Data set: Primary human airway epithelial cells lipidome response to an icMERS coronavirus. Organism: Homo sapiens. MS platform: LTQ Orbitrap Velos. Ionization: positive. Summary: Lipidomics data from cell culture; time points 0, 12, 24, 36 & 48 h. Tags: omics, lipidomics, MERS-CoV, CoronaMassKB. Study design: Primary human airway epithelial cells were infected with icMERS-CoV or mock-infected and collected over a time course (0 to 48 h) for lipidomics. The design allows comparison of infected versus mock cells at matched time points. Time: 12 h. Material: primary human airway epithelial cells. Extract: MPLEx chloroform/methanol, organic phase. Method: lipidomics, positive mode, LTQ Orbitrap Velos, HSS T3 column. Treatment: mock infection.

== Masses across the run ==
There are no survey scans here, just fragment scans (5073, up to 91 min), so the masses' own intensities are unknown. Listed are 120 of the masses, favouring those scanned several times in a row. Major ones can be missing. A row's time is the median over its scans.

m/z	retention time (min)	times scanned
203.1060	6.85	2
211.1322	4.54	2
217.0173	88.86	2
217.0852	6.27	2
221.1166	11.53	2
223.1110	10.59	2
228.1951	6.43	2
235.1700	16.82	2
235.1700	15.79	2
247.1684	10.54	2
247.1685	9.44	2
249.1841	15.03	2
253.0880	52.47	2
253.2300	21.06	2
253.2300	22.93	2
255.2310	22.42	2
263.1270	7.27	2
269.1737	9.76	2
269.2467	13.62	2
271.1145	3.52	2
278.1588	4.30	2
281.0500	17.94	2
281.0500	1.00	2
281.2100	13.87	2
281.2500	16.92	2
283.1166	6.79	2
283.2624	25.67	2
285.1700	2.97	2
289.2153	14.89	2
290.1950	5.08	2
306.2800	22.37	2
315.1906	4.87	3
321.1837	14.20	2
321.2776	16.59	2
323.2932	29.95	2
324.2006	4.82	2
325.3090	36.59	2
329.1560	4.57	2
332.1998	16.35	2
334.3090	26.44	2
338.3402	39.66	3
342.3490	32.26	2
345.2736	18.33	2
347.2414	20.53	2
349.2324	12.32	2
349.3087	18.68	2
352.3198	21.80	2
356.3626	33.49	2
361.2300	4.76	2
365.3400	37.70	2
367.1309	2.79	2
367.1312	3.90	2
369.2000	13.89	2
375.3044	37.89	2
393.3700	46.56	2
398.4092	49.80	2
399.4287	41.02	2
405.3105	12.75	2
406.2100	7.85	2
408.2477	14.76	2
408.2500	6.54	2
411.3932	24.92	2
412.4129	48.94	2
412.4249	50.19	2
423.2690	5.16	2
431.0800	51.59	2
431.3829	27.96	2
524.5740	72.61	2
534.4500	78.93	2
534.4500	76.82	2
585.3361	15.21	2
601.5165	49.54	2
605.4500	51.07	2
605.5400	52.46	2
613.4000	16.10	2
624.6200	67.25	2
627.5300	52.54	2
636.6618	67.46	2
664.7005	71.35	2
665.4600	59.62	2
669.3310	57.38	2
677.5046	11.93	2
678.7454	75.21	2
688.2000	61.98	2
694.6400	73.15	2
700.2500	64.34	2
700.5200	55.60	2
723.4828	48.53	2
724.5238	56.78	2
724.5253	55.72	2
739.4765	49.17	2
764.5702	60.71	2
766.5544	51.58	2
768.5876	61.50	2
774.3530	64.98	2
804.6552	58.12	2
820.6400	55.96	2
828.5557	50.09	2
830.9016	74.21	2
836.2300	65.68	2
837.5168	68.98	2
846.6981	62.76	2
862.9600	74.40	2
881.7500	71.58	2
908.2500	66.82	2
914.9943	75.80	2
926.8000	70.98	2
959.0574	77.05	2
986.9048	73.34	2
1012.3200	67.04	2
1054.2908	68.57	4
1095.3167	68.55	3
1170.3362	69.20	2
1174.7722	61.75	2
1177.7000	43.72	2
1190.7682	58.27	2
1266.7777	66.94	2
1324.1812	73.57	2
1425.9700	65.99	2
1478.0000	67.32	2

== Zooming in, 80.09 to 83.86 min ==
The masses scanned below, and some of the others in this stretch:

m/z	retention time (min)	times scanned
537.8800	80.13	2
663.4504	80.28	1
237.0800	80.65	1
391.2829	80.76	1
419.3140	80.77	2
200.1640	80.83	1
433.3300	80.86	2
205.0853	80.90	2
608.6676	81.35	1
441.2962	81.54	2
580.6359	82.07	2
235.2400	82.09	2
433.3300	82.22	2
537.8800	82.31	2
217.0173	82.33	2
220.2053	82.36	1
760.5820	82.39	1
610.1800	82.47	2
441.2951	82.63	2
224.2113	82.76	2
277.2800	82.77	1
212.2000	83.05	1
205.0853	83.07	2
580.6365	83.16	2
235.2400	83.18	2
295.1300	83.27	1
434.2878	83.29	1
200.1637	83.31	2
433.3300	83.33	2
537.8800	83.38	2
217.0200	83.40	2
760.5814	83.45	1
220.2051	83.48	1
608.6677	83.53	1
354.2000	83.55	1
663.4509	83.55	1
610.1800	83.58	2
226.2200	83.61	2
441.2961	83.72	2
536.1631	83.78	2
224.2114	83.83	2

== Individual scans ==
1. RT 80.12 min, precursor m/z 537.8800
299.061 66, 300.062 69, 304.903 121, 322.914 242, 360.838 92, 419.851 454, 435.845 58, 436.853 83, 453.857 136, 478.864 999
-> Likely inorganic or metal-containing ion. Estimated probability 0.80.

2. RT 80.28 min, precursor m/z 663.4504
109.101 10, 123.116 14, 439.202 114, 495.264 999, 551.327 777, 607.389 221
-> Likely Tris(2,4-di-tert-butylphenyl)phosphate, CC(C)(C)c1ccc(OP(=O)(Oc2ccc(C(C)(C)C)cc2C(C)(C)C)Oc2ccc(C(C)(C)C)cc2C(C)(C)C)c(C(C)(C)C)c1 (C42H63O4P, [M+H]+). Estimated probability 0.80. Class: Organic phosphoric acids and derivatives.
Structure candidates for C42H63O4P [M+H]+, most likely first:
- 0.80 Tris(2,4-di-tert-butylphenyl)phosphate, CC(C)(C)c1ccc(OP(=O)(Oc2ccc(C(C)(C)C)cc2C(C)(C)C)Oc2ccc(C(C)(C)C)cc2C(C)(C)C)c(C(C)(C)C)c1
- 0.04 tris(3,5-ditert-butylphenyl) phosphate, CC(C)(C)c1cc(OP(=O)(Oc2cc(C(C)(C)C)cc(C(C)(C)C)c2)Oc2cc(C(C)(C)C)cc(C(C)(C)C)c2)cc(C(C)(C)C)c1
- 0.16 not listed
Assigned peaks:
- 607.389: C38H56O4P+
- 551.327: C34H48O4P+
- 495.264: C30H40O4P+
- 439.202: C26H32O4P+

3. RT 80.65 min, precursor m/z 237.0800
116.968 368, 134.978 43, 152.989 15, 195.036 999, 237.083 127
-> Likely inorganic or metal-containing ion. Estimated probability 0.93.

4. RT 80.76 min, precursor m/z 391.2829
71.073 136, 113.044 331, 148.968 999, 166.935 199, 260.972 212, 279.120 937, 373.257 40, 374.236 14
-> Best ion formula, uncertain: C24H39O4+. A better scan would help confirm this. Much of the strong signal is not assigned to this ion.

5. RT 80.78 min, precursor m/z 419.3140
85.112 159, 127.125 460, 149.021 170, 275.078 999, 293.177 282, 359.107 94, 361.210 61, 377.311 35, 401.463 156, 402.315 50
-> Best ion formula, uncertain: C26H43O4+. A better scan would help confirm this. Much of the strong signal is not assigned to this ion.

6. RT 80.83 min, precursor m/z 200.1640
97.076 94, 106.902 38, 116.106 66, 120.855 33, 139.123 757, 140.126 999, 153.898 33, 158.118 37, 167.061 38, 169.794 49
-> Best ion formula, uncertain: C11H22NO2+. A better scan would help confirm this.

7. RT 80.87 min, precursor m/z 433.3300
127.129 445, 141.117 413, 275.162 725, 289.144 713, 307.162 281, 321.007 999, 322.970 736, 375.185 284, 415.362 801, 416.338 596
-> Best ion formula, uncertain: C27H45O4+. Much of the strong signal is not assigned to this ion.

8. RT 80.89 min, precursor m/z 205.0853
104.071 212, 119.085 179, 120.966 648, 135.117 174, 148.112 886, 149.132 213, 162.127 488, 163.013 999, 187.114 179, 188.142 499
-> Mass differences fit C3H2O3 to 119.085. Small ions: 119.085 C9H11+.

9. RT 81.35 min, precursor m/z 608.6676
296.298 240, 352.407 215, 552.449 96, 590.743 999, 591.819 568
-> Best ion formula, uncertain: C41H86NO+.

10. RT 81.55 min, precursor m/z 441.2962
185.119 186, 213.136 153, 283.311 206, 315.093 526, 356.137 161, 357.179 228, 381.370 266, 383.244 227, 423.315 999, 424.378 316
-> Best ion formula, uncertain: C26H42NaO4+. Another ion of the same compound would help confirm this.

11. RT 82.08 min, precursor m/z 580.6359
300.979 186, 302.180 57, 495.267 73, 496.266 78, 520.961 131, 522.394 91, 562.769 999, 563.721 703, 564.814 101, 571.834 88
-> Likely inorganic or metal-containing ion. Estimated probability 0.65.

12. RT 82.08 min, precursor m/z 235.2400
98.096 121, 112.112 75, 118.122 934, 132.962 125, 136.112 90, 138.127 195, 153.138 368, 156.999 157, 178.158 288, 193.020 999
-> Possibly a dimer of the ion at 118.122.

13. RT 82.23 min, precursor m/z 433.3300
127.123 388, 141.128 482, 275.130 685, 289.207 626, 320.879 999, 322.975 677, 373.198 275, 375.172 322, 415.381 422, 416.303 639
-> Mass differences fit NH3 to 416.303. Small ions: 127.123 C7H15N2+.

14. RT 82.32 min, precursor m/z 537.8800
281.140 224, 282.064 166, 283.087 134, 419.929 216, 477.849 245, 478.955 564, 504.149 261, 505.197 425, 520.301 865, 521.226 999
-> Likely inorganic or metal-containing ion. A better scan would help confirm this. Estimated probability 0.78.

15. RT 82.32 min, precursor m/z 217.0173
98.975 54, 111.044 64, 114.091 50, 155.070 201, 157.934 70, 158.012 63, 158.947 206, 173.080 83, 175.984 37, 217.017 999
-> Small ions: 111.044 C6H7O2+.

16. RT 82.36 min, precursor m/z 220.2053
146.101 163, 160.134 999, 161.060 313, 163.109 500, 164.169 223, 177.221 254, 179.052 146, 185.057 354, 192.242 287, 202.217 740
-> Unassigned.

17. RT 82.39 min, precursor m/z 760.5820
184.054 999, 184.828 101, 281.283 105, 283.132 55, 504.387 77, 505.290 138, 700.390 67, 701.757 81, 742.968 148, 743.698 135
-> Best ion formula, uncertain: C42H83NO8P+.

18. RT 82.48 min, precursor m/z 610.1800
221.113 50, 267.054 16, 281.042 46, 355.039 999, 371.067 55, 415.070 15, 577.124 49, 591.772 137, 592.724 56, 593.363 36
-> Likely siloxane background ion. A better scan would help confirm this. Estimated probability 0.93.

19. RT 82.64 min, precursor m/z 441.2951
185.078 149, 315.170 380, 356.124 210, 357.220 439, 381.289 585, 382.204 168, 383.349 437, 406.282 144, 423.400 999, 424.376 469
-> Best ion formula, uncertain: C26H42NaO4+. Another ion of the same compound would help confirm this.

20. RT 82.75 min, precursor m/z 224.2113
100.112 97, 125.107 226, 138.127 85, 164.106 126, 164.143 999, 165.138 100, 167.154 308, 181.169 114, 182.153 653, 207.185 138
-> Likely formula C13H25N3 ([M+H]+, ion C13H26N3+). Estimated probability 0.87.
Structure candidates for C13H25N3 [M+H]+, most likely first:
- 0.11 CC(C)C1N2CC3(C)CN1CC(C)(C2)C3N
- 0.89 not listed
Assigned peaks:
- 207.185: C13H23N2+
- 181.169: C11H21N2+
- 167.154: C10H19N2+
- 165.138: C10H17N2+
- 164.143: C11H18N+
- 138.127: C9H16N+
- 125.107: C7H13N2+
- 100.112: C6H14N+

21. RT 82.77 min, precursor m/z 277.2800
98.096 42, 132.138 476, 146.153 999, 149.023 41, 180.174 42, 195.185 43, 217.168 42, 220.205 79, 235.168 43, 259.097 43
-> No annotation.

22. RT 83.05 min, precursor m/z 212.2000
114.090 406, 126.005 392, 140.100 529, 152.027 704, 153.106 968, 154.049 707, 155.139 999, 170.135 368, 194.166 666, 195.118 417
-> Best ion formula, uncertain: C13H26NO+. Much of the strong signal is not assigned to this ion.

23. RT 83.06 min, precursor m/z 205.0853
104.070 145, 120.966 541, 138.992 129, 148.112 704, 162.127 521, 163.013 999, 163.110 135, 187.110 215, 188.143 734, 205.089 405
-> Unknown.

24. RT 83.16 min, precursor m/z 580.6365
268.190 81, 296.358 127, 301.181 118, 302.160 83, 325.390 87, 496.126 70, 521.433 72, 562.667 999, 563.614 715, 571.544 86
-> Best ion formula, uncertain: C39H82NO+.

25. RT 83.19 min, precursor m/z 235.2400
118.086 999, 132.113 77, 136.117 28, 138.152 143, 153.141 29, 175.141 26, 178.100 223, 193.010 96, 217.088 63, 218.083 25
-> Unassigned.

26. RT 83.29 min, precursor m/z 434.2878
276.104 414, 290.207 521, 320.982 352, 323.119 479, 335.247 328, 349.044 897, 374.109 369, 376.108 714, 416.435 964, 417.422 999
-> Best ion formula, uncertain: C25H40NO5+. Much of the strong signal is not assigned to this ion.

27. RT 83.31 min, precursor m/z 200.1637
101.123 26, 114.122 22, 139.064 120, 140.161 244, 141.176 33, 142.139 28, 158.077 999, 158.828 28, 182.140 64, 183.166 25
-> Best ion formula, uncertain: C11H22NO2+. Much of the strong signal is not assigned to this ion.

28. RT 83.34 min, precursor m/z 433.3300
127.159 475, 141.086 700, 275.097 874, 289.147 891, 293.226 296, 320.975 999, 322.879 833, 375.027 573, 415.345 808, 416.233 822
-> Best ion formula, uncertain: C27H45O4+. A better scan would help confirm this. Much of the strong signal is not assigned to this ion.

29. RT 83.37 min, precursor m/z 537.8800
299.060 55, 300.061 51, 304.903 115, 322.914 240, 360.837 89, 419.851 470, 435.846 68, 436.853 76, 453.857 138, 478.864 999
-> Likely inorganic or metal-containing ion. Estimated probability 0.80.

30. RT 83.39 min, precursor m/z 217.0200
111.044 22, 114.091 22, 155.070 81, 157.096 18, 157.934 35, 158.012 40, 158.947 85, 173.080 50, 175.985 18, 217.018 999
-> Unknown.

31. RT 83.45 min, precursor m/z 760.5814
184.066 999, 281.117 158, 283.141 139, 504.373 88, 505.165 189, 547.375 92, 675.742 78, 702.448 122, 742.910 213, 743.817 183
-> Best ion formula, uncertain: C42H83NO8P+.

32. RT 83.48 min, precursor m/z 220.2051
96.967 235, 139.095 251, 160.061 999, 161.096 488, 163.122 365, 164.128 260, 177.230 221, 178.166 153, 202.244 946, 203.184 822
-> Best ion formula, uncertain: C15H26N+. Much of the strong signal is not assigned to this ion.

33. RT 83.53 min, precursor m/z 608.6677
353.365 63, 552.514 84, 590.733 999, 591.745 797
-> Best ion formula, uncertain: C41H86NO+.

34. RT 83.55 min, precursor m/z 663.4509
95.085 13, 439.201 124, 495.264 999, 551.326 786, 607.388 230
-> Likely Tris(2,4-di-tert-butylphenyl)phosphate, CC(C)(C)c1ccc(OP(=O)(Oc2ccc(C(C)(C)C)cc2C(C)(C)C)Oc2ccc(C(C)(C)C)cc2C(C)(C)C)c(C(C)(C)C)c1 (C42H63O4P, [M+H]+). Estimated probability 0.80. Class: Organic phosphoric acids and derivatives.
Structure candidates for C42H63O4P [M+H]+, most likely first:
- 0.80 Tris(2,4-di-tert-butylphenyl)phosphate, CC(C)(C)c1ccc(OP(=O)(Oc2ccc(C(C)(C)C)cc2C(C)(C)C)Oc2ccc(C(C)(C)C)cc2C(C)(C)C)c(C(C)(C)C)c1
- 0.04 tris(3,5-ditert-butylphenyl) phosphate, CC(C)(C)c1cc(OP(=O)(Oc2cc(C(C)(C)C)cc(C(C)(C)C)c2)Oc2cc(C(C)(C)C)cc(C(C)(C)C)c2)cc(C(C)(C)C)c1
- 0.16 not listed
Assigned peaks:
- 607.388: C38H56O4P+
- 551.326: C34H48O4P+
- 495.264: C30H40O4P+
- 439.201: C26H32O4P+

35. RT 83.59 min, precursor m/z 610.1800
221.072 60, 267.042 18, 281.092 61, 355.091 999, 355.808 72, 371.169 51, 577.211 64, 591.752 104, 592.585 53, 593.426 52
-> Likely siloxane background ion. A better scan would help confirm this. Estimated probability 0.93.

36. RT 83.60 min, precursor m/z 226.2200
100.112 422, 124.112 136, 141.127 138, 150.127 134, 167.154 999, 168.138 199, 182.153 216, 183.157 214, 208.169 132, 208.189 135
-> Not annotated.

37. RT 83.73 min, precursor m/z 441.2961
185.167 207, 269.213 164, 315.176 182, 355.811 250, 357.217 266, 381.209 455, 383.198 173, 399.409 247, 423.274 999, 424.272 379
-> Best ion formula, uncertain: C26H42NaO4+. Another ion of the same compound would help confirm this.

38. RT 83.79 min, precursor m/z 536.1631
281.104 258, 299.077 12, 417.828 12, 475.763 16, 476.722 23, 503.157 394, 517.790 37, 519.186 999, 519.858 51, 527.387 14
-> Likely siloxane background ion. A better scan would help confirm this. Estimated probability 0.93.

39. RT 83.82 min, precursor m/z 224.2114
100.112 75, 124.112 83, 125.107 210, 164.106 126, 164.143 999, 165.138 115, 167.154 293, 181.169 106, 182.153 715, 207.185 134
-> Likely formula C13H25N3 ([M+H]+, ion C13H26N3+). Estimated probability 0.87.
Structure candidates for C13H25N3 [M+H]+, most likely first:
- 0.11 CC(C)C1N2CC3(C)CN1CC(C)(C2)C3N
- 0.89 not listed
Assigned peaks:
- 207.185: C13H23N2+
- 181.169: C11H21N2+
- 167.154: C10H19N2+
- 165.138: C10H17N2+
- 164.143: C11H18N+
- 125.107: C7H13N2+
- 124.112: C8H14N+
- 100.112: C6H14N+

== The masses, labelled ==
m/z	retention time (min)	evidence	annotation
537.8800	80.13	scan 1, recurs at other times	probably an inorganic or metal-containing ion (perhaps background, or a peak's tail)
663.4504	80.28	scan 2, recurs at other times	likely Tris(2,4-di-tert-butylphenyl)phosphate, C42H63O4P [M+H]+, usually a lab contaminant (perhaps background, or a peak's tail)
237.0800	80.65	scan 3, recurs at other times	probably an inorganic or metal-containing ion (perhaps background, or a peak's tail)
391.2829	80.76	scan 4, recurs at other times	tentatively C24H39O4+ (the spectrum may be mixed) (perhaps background, or a peak's tail)
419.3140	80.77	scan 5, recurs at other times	tentatively C26H43O4+ (the spectrum may be mixed) (perhaps background, or a peak's tail)
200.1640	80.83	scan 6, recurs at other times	tentatively C11H22NO2+ (perhaps background, or a peak's tail)
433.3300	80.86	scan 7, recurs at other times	tentatively C27H45O4+ (the spectrum may be mixed) (perhaps background, or a peak's tail)
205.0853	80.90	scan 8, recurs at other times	not assigned (perhaps background, or a peak's tail)
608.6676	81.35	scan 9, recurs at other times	tentatively C41H86NO+ (perhaps background, or a peak's tail)
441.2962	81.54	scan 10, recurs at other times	tentatively C26H42NaO4+ (perhaps background, or a peak's tail)
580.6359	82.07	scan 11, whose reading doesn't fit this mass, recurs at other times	not assigned (perhaps background, or a peak's tail)
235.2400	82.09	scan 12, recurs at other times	not assigned (perhaps background, or a peak's tail)
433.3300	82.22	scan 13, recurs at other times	not assigned (perhaps background, or a peak's tail)
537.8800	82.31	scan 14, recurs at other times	probably an inorganic or metal-containing ion (perhaps background, or a peak's tail)
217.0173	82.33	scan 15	not assigned
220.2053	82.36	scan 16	not assigned
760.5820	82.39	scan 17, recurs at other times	tentatively C42H83NO8P+ (perhaps background, or a peak's tail)
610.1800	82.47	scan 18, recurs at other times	probably a siloxane background ion (perhaps background, or a peak's tail)
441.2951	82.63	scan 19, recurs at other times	tentatively C26H42NaO4+ (perhaps background, or a peak's tail)
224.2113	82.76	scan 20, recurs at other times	probably C13H25N3 [M+H]+ (perhaps background, or a peak's tail)
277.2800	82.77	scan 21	not assigned
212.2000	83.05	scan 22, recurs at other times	tentatively C13H26NO+ (the spectrum may be mixed) (perhaps background, or a peak's tail)
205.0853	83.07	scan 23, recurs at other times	not assigned (perhaps background, or a peak's tail)
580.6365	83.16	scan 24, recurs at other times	tentatively C39H82NO+ (perhaps background, or a peak's tail)
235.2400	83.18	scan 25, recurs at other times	not assigned (perhaps background, or a peak's tail)
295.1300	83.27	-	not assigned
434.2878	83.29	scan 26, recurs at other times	tentatively C25H40NO5+ (the spectrum may be mixed) (perhaps background, or a peak's tail)
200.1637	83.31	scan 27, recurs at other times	tentatively C11H22NO2+ (the spectrum may be mixed) (perhaps background, or a peak's tail)
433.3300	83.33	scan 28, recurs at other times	tentatively C27H45O4+ (the spectrum may be mixed) (perhaps background, or a peak's tail)
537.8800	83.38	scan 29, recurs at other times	probably an inorganic or metal-containing ion (perhaps background, or a peak's tail)
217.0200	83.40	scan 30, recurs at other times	not assigned (perhaps background, or a peak's tail)
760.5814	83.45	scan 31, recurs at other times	tentatively C42H83NO8P+ (perhaps background, or a peak's tail)
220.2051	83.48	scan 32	tentatively C15H26N+ (the spectrum may be mixed)
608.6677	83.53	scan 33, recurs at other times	tentatively C41H86NO+ (perhaps background, or a peak's tail)
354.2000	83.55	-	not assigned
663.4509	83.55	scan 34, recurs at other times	likely Tris(2,4-di-tert-butylphenyl)phosphate, C42H63O4P [M+H]+, usually a lab contaminant (perhaps background, or a peak's tail)
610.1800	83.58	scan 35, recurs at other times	probably a siloxane background ion (perhaps background, or a peak's tail)
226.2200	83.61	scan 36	not assigned
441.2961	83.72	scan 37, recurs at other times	tentatively C26H42NaO4+ (perhaps background, or a peak's tail)
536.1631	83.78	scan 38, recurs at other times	probably a siloxane background ion (perhaps background, or a peak's tail)
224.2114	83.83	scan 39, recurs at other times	probably C13H25N3 [M+H]+ (perhaps background, or a peak's tail)